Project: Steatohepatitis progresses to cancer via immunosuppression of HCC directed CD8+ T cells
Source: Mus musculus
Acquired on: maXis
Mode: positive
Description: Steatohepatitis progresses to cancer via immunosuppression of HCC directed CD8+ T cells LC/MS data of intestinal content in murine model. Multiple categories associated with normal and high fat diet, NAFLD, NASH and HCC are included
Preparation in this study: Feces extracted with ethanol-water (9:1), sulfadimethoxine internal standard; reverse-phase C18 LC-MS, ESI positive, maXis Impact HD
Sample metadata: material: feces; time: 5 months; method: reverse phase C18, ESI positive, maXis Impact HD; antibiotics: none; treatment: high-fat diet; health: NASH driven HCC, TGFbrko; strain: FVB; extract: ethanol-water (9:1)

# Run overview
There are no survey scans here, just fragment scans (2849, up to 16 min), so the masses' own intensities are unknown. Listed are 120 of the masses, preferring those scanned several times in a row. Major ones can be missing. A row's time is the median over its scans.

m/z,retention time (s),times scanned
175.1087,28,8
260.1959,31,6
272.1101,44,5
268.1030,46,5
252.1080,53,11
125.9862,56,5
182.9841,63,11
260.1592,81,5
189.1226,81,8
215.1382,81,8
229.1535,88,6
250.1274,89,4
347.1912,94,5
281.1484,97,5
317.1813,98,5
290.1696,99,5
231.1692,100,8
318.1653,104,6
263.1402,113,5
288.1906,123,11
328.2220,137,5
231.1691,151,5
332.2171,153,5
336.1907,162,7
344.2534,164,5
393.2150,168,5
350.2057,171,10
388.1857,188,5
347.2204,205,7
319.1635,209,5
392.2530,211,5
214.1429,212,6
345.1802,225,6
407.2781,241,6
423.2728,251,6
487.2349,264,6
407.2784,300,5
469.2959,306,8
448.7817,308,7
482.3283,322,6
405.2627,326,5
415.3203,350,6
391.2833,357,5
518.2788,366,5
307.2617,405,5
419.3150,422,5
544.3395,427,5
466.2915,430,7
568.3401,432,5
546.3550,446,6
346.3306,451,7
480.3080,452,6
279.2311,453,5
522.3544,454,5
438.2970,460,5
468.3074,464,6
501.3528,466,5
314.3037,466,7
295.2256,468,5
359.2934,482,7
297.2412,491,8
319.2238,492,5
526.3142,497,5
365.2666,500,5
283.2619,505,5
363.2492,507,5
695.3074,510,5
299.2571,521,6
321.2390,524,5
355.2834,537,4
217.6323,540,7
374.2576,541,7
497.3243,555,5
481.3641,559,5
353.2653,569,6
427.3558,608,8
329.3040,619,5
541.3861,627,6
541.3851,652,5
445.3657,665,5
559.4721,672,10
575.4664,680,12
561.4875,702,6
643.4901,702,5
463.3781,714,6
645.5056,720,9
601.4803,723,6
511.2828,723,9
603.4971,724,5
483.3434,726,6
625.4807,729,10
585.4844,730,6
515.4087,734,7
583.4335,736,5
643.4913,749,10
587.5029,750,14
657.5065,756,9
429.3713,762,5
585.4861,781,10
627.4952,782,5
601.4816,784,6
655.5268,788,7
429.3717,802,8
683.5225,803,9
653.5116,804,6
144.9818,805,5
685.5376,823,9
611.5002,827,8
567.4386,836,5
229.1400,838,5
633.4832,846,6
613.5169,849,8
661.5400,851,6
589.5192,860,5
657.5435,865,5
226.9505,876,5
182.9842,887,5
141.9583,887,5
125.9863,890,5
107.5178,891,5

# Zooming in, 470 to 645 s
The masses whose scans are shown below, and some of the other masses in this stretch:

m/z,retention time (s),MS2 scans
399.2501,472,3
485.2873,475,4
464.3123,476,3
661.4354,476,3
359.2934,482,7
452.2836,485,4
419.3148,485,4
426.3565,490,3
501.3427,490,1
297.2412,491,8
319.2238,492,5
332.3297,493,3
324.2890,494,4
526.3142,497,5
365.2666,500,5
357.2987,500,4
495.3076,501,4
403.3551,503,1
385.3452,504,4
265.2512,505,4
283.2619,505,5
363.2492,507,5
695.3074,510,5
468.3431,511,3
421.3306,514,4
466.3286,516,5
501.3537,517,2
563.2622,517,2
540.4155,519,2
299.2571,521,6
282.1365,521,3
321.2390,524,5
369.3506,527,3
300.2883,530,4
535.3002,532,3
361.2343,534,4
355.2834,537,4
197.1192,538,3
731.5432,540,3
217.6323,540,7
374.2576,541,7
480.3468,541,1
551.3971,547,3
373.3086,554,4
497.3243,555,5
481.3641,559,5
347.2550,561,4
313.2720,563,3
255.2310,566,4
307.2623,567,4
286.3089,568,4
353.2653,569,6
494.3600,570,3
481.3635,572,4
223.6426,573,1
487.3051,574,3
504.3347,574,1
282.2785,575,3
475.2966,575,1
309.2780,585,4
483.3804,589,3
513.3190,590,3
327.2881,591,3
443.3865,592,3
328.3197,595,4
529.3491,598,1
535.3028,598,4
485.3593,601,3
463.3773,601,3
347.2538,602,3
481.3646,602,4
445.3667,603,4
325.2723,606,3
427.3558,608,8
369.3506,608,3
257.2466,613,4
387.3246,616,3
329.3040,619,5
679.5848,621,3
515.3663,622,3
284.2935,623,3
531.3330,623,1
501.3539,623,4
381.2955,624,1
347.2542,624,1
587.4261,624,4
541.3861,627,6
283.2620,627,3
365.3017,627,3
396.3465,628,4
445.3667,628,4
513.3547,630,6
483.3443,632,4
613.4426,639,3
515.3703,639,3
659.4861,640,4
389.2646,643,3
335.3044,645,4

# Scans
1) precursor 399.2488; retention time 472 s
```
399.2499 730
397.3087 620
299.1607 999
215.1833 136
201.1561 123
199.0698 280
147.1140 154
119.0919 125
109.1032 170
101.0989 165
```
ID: Tentatively Tri(butoxyethyl)phosphate, CCCCOCCOP(=O)(OCCOCCCC)OCCOCCCC (C18H39O7P, [M+H]+).

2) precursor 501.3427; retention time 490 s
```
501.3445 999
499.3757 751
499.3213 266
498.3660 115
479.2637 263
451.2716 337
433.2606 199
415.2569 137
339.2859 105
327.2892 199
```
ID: Ion formula probably C27H49O8+. A better scan would help confirm this. Some main peaks are unassigned, so the spectrum may be mixed.

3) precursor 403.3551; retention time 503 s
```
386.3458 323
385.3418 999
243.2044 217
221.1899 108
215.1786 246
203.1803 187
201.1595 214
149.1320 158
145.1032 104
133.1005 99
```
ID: Ion formula probably C27H47O2+.

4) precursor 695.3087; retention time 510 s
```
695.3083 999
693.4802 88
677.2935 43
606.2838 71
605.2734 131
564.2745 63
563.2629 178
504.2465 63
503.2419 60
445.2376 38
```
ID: Ion formula probably C39H43N4O8+. A better scan would help confirm this.
Annotated peaks:
  695.3083 = C39H43N4O8+ (precursor)
  677.2935 = C39H41N4O7+
  564.2745 = C36H38NO5+
Structure candidates for C39H42N4O8 [M+H]+, most likely first:
  C=Cc1c(C)c2cc3[nH]c(cc4nc(cc5nc(cc1[nH]2)C(C)=C5CCC(=O)OC1OC(CO)C(O)C1O)C(CCC(=O)O)=C4C)c(C)c3C=C (0.15)
  other (0.85)

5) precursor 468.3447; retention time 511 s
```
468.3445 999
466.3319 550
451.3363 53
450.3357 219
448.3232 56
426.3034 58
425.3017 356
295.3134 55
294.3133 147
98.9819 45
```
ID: Ion formula C23H51NO6P+; adduct and structure open.

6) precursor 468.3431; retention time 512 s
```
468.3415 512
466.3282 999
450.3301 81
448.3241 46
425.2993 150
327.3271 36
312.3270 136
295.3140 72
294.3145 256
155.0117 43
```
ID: Tentative formulas, best first: C25H46N3O5+, score 0.17.

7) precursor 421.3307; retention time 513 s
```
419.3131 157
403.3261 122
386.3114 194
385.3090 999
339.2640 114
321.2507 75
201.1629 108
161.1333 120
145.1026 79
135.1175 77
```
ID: Tentatively CCOC(=O)CCC(C)C1CCC2C3CCC4CC(O)CCC4(C)C3CC(O)C12C or a related isomer (C26H44O4, [M+H]+). Class: Steroids and steroid derivatives.
Annotated peaks:
  385.3090 = C26H41O2+
  201.1629 = C15H21+
  161.1333 = C12H17+
  135.1175 = C10H15+
Structure candidates for C26H44O4 [M+H]+, most likely first:
  CCOC(=O)CCC(C)C1CCC2C3CCC4CC(O)CCC4(C)C3CC(O)C12C (0.19)
  CCOC(=O)CCC(C)C1CCC2C3CC(O)C4CC(O)CCC4(C)C3CCC12C (0.06)
  CCOC(=O)CCC(C)C1CCC2C3C(O)CC4CC(O)CCC4(C)C3CCC12C (0.05)
  other (0.70)

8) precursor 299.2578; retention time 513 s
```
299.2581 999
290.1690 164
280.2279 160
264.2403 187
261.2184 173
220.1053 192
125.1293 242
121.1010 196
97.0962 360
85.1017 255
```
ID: Ion formula probably C18H35O3+. Some main peaks are unassigned, so the spectrum may be mixed.

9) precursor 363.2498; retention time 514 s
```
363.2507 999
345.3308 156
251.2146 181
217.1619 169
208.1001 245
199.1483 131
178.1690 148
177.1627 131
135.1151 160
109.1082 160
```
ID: Ion formula probably C20H36NaO4+. A better scan would help confirm this.

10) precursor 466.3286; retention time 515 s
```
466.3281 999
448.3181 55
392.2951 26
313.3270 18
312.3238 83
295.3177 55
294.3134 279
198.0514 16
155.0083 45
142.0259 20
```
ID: Ion formula C23H49NO6P+; adduct and structure open. A better scan would help confirm this.

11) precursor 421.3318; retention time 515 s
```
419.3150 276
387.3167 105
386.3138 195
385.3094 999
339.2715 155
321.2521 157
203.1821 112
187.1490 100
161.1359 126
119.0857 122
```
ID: Ion formula probably C26H45O4+.
Annotated peaks:
  385.3094 = C26H41O2+
  187.1490 = C14H19+
  119.0857 = C9H11+
Structure candidates for C26H44O4 [M+H]+, most likely first:
  Obeticholic acid, CCC1C(O)C2C3CCC(C(C)CCC(=O)O)C3(C)CCC2C2(C)CCC(O)CC12 (0.26)
  CCOC(=O)CCC(C)C1CCC2C3C(O)CC4CC(O)CCC4(C)C3CCC12C (0.12)
  CCOC(=O)CCC(C)C1CCC2C3CCC4CC(O)CCC4(C)C3CC(O)C12C (0.12)
  COC(=O)CCC(C)C1CCC2C3C(CCC12C)C1(C)CCC(O)CC1CC3(C)O (0.04)
  CCC1(O)CC2CC(O)CCC2(C)C2CCC3(C)C(C(C)CCC(=O)O)CCC3C21 (0.04)
  other (0.42)

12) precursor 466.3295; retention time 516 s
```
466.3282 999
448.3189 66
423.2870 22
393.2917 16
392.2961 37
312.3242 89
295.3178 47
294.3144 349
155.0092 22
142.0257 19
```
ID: Tentatively the lipid LPE O-18:1 (C23H48NO6P, [M+H]+). A better scan would help confirm this.
Annotated peaks:
  466.3282 = C23H49NO6P+ (precursor)
  448.3189 = C23H47NO5P+
  423.2870 = C21H44O6P+
  312.3242 = C20H42NO+
  294.3144 = C20H40N+
  142.0257 = C2H9NO4P+

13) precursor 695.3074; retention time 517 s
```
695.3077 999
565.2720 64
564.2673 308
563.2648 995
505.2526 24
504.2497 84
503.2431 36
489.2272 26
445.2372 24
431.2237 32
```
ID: Tentatively C=Cc1c(C)c2cc3[nH]c(cc4nc(cc5nc(cc1[nH]2)C(C)=C5CCC(=O)OC1OC(CO)C(O)C1O)C(CCC(=O)O)=C4C)c(C)c3C=C or a related isomer (C39H42N4O8, [M+H]+).
Annotated peaks:
  695.3077 = C39H43N4O8+ (precursor)
  504.2497 = C29H34N3O5+
Structure candidates for C39H42N4O8 [M+H]+, most likely first:
  C=Cc1c(C)c2cc3[nH]c(cc4nc(cc5nc(cc1[nH]2)C(C)=C5CCC(=O)OC1OC(CO)C(O)C1O)C(CCC(=O)O)=C4C)c(C)c3C=C (0.41)
  C=CC1=C(C)C2=CC3=NC(=CC4=NC(=CC5=NC(=CC1=N2)C(C)=C5CC)C(C)=C4CCC(=O)O)C(CCC(=O)OC1OCC(O)C(O)C1O)=C3C (in silico) (0.03)
  other (0.56)

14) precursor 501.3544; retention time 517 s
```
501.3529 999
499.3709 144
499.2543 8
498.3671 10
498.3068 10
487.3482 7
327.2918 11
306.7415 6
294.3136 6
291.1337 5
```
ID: Ion formula probably C29H50NaO5+. Another ion of the same compound would help confirm this.

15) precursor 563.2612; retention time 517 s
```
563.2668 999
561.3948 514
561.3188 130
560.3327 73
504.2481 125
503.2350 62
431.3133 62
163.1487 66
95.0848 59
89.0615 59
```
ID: Low-mass fragments fit 163.1487 C12H19+, 95.0848 C7H11+.

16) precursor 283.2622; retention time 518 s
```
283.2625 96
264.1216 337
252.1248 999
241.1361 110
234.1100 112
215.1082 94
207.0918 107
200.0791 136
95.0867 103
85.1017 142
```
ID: Ion formula probably C18H35O2+. Some main peaks are unassigned, so the spectrum may be mixed.

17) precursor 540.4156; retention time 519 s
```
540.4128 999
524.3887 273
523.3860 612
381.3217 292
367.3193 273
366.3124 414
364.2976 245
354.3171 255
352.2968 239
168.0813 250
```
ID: Ion formula C33H54N3O3+; adduct and structure open. A better scan would help confirm this.
Annotated peaks:
  540.4128 = C33H54N3O3+ (precursor)
  366.3124 = C21H40N3O2+
  354.3171 = C25H40N+
  352.2968 = C20H38N3O2+
  168.0813 = C12H10N+

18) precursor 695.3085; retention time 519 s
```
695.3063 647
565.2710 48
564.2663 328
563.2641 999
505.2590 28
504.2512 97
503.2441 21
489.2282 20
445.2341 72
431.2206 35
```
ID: Tentatively C=Cc1c(C)c2cc3[nH]c(cc4nc(cc5nc(cc1[nH]2)C(C)=C5CCC(=O)OC1OC(CO)C(O)C1O)C(CCC(=O)O)=C4C)c(C)c3C=C or a related isomer (C39H42N4O8, [M+H]+).
Annotated peaks:
  695.3063 = C39H43N4O8+ (precursor)
  445.2341 = C24H33N2O6+
Structure candidates for C39H42N4O8 [M+H]+, most likely first:
  C=Cc1c(C)c2cc3[nH]c(cc4nc(cc5nc(cc1[nH]2)C(C)=C5CCC(=O)OC1OC(CO)C(O)C1O)C(CCC(=O)O)=C4C)c(C)c3C=C (0.41)
  C=CC1=C(C)C2=CC3=NC(=CC4=NC(=CC5=NC(=CC1=N2)C(C)=C5CC)C(C)=C4CCC(=O)O)C(CCC(=O)OC1OCC(O)C(O)C1O)=C3C (in silico) (0.03)
  other (0.56)

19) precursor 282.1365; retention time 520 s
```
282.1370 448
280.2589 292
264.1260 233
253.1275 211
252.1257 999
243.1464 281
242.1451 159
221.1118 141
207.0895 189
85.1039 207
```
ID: Losses from the precursor: H2O to 264.1260, CH2O to 252.1257.

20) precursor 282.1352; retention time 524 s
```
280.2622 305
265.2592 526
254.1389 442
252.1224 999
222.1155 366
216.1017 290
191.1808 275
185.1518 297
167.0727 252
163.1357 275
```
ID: Losses from the precursor: C2H4O2 to 222.1155.

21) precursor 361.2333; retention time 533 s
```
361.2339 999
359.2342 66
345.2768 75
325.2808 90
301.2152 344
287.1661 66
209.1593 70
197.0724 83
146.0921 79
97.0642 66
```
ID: Ion formula probably C20H34NaO4+.

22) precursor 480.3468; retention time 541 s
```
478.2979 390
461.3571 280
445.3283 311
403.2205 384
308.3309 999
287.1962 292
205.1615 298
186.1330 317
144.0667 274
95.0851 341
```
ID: Ion formula probably C24H51NO6P+. A better scan would help confirm this.

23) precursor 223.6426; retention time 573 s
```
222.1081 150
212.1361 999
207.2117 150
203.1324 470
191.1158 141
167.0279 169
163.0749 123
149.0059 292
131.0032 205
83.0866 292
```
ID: Unknown.

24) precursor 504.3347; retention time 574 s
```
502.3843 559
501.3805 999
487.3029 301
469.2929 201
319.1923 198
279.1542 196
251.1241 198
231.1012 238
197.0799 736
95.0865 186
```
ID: Low-mass fragments fit 95.0865 C7H11+.

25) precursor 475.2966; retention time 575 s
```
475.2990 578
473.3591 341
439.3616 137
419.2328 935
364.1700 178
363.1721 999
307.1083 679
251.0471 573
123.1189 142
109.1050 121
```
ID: Ion C28H44O4P+, likely [M+H]+ of C28H43O4P; structure open. Class: Organic phosphoric acids and derivatives.
Annotated peaks:
  475.2990 = C28H44O4P+ (precursor)
  419.2328 = C24H36O4P+
  363.1721 = C20H28O4P+
  307.1083 = C16H20O4P+
  251.0471 = C12H12O4P+
Structure candidates for C28H43O4P [M+H]+, most likely first:
  CC(C)(C)CC(C)(C)c1ccc(OP(=O)(O)Oc2ccc(C(C)(C)CC(C)(C)C)cc2)cc1 (0.12)
  bis(2,4-ditert-butylphenyl) hydrogen phosphate, CC(C)(C)c1ccc(OP(=O)(O)Oc2ccc(C(C)(C)C)cc2C(C)(C)C)c(C(C)(C)C)c1 (0.05)
  other (0.83)

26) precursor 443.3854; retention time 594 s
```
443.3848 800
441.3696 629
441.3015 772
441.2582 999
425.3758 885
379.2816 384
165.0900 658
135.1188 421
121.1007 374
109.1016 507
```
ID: Losses from the precursor: H2O to 425.3758. Low-mass fragments fit 121.1007 C9H13+, 109.1016 C8H13+.

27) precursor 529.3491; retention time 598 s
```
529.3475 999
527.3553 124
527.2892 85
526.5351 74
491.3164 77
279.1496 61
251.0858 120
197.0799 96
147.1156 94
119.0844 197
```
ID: Ion formula probably C30H50NaO6+. A better scan would help confirm this.

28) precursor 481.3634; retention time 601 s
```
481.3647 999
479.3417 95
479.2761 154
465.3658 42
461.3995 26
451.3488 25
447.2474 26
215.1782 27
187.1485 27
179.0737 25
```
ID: Ion formula probably C30H50NaO3+. Another ion of the same compound would help confirm this.

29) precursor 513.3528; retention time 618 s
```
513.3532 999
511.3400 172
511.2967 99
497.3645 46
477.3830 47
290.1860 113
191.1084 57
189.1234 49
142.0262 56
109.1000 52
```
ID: Ion formula probably C30H50NaO5+.

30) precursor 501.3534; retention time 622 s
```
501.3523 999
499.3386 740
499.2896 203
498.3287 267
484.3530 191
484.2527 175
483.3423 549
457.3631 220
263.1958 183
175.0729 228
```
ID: Losses from the precursor: H2O to 483.3423, CO2 to 457.3631. Tentative formulas, best first: C26H49N2O7+, score 0.27; C29H50NaO5+, score 0.12.

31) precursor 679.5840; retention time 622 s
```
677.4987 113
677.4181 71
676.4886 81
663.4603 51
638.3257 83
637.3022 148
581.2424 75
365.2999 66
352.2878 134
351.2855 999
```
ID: Ion C40H80NaO6+, likely [2M+Na]+ of C20H40O3; structure open. Another ion of the same compound would help confirm this.
Annotated peaks:
  351.2855 = C20H40NaO3+

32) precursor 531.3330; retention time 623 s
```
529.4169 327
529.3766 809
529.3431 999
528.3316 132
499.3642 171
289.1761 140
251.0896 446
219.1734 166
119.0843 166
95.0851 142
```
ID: Low-mass fragments fit 95.0851 C7H11+.

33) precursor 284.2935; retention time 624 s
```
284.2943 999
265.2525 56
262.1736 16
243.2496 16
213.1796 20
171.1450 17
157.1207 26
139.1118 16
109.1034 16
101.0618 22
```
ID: Ion formula probably C18H38NO+.

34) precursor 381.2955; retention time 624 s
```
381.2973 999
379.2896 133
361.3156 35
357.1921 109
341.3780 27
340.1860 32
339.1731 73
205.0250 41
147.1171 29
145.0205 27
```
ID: Ion formula probably C21H42NaO4+. A better scan would help confirm this.

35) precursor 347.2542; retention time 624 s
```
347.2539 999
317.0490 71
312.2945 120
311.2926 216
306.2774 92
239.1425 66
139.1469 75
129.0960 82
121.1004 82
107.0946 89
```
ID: Ion formula probably C20H36NaO3+. Another ion of the same compound would help confirm this.

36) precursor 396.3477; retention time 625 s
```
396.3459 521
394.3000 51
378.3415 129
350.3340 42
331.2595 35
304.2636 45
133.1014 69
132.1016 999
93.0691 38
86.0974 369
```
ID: Tentatively the lipid FA 18:1 amide of leucine (C24H45NO3, [M+H]+). A better scan would help confirm this.
Annotated peaks:
  396.3459 = C24H46NO3+ (precursor)
  133.1014 = C10H13+
  132.1016 = C6H14NO2+
  86.0974 = C5H12N+

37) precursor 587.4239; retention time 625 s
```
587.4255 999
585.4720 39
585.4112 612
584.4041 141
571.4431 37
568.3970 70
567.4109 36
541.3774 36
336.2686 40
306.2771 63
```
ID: Ion formula probably C34H60NaO6+. A better scan would help confirm this.

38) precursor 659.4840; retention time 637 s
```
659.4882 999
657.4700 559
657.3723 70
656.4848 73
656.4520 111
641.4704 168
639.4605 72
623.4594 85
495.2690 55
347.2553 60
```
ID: Ion formula probably C40H67O7+. A better scan would help confirm this.

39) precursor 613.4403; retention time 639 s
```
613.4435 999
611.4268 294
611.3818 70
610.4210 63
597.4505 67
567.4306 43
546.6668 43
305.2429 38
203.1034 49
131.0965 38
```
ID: Ion formula probably C38H61O6+. A better scan would help confirm this.

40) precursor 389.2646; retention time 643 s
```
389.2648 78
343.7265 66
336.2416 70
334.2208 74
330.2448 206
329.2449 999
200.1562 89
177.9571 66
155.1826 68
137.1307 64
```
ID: Ion formula probably C22H38NaO4+. Class: Prenol lipids.
Annotated peaks:
  389.2648 = C22H38NaO4+ (precursor)
  329.2449 = C20H34NaO2+

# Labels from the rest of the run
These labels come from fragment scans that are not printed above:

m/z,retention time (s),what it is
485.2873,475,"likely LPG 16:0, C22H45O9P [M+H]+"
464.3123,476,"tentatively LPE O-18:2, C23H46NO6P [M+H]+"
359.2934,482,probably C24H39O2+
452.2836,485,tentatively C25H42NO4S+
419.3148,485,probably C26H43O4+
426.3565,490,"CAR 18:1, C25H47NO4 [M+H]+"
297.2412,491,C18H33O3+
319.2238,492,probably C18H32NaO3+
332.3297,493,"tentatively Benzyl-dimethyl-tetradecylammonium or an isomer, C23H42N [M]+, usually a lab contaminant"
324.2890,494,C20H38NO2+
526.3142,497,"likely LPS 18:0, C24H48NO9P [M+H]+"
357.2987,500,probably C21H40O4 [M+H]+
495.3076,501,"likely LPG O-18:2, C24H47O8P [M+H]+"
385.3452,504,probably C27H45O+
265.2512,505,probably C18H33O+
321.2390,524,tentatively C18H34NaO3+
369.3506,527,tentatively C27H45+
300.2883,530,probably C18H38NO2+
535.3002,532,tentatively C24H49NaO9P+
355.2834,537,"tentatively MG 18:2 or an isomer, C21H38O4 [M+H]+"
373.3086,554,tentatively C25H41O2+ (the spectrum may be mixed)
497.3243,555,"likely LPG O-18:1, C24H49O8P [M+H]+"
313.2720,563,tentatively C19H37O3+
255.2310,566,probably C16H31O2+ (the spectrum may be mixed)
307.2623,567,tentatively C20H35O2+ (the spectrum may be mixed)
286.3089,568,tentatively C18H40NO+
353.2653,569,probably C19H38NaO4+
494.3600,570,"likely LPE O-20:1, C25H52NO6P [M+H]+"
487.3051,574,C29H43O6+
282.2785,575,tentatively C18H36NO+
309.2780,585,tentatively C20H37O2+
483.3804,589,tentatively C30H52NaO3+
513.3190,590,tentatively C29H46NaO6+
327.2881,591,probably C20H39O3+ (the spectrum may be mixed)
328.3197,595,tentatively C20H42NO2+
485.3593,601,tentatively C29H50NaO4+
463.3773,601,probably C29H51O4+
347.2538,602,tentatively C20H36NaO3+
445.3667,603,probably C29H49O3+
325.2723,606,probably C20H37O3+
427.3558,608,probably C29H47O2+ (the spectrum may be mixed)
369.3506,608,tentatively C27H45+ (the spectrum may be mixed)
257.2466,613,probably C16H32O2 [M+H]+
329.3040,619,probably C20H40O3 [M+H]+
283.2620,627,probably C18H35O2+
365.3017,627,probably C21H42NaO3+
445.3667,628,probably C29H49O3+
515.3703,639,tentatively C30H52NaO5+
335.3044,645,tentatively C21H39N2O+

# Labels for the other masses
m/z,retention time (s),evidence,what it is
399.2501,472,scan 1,"tentatively Tri(butoxyethyl)phosphate, C18H39O7P [M+H]+, usually a lab contaminant"
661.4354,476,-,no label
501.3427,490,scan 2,tentatively C27H49O8+ (the spectrum may be mixed)
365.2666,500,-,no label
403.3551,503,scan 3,tentatively C27H47O2+
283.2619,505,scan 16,tentatively C18H35O2+ (the spectrum may be mixed)
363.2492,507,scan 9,tentatively C20H36NaO4+
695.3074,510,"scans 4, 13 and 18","tentatively C=Cc1c(C)c2cc3[nH]c(cc4nc(cc5nc(cc1[nH]2)C(C)=C5CCC(=O)OC1OC(CO)C(O)C1O)C(CCC(=O)O)=C4C)c(C)c3C=C or an isomer, C39H42N4O8 [M+H]+"
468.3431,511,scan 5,probably C23H51NO6P+
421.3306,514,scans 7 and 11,"tentatively CCOC(=O)CCC(C)C1CCC2C3CCC4CC(O)CCC4(C)C3CC(O)C12C or an isomer, C26H44O4 [M+H]+"
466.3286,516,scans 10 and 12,"tentatively LPE O-18:1, C23H48NO6P [M+H]+"
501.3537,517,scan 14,tentatively C29H50NaO5+
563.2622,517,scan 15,no label
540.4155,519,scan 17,probably C33H54N3O3+
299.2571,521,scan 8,tentatively C18H35O3+ (the spectrum may be mixed)
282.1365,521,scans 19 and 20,no label
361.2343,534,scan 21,tentatively C20H34NaO4+
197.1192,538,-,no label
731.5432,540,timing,probably [2M+Na]+ of the molecule that gives 355.2834 (tentatively MG 18:2 or an isomer)
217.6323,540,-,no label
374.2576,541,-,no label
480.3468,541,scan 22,tentatively C24H51NO6P+
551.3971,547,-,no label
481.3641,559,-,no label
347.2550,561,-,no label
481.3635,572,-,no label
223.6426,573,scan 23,no label
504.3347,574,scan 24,no label
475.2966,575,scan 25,probably C28H43O4P [M+H]+
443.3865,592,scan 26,no label
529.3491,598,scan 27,tentatively C30H50NaO6+
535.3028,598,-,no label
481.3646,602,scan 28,tentatively C30H50NaO3+
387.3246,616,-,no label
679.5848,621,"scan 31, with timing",probably [2M+Na]+ of the molecule that gives 329.3040 (C20H40O3)
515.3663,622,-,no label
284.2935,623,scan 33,tentatively C18H38NO+
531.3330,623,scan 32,no label
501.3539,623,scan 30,no label
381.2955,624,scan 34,tentatively C21H42NaO4+
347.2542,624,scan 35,tentatively C20H36NaO3+
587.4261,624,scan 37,tentatively C34H60NaO6+
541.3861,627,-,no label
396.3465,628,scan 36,"tentatively FA 18:1 amide of leucine, C24H45NO3 [M+H]+"
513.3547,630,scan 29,tentatively C30H50NaO5+
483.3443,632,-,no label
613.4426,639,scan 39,tentatively C38H61O6+
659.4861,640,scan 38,tentatively C40H67O7+
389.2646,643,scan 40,tentatively C22H38NaO4+

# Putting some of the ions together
- At 537 s, 2 masses probably come from one molecule, tentatively MG 18:2 or an isomer (C21H38O4): 355.2834 [M+H]+ and 731.5432 [2M+Na]+.
- At 619 s, 2 masses probably come from one molecule, C20H40O3: 329.3040 [M+H]+ and 679.5848 [2M+Na]+.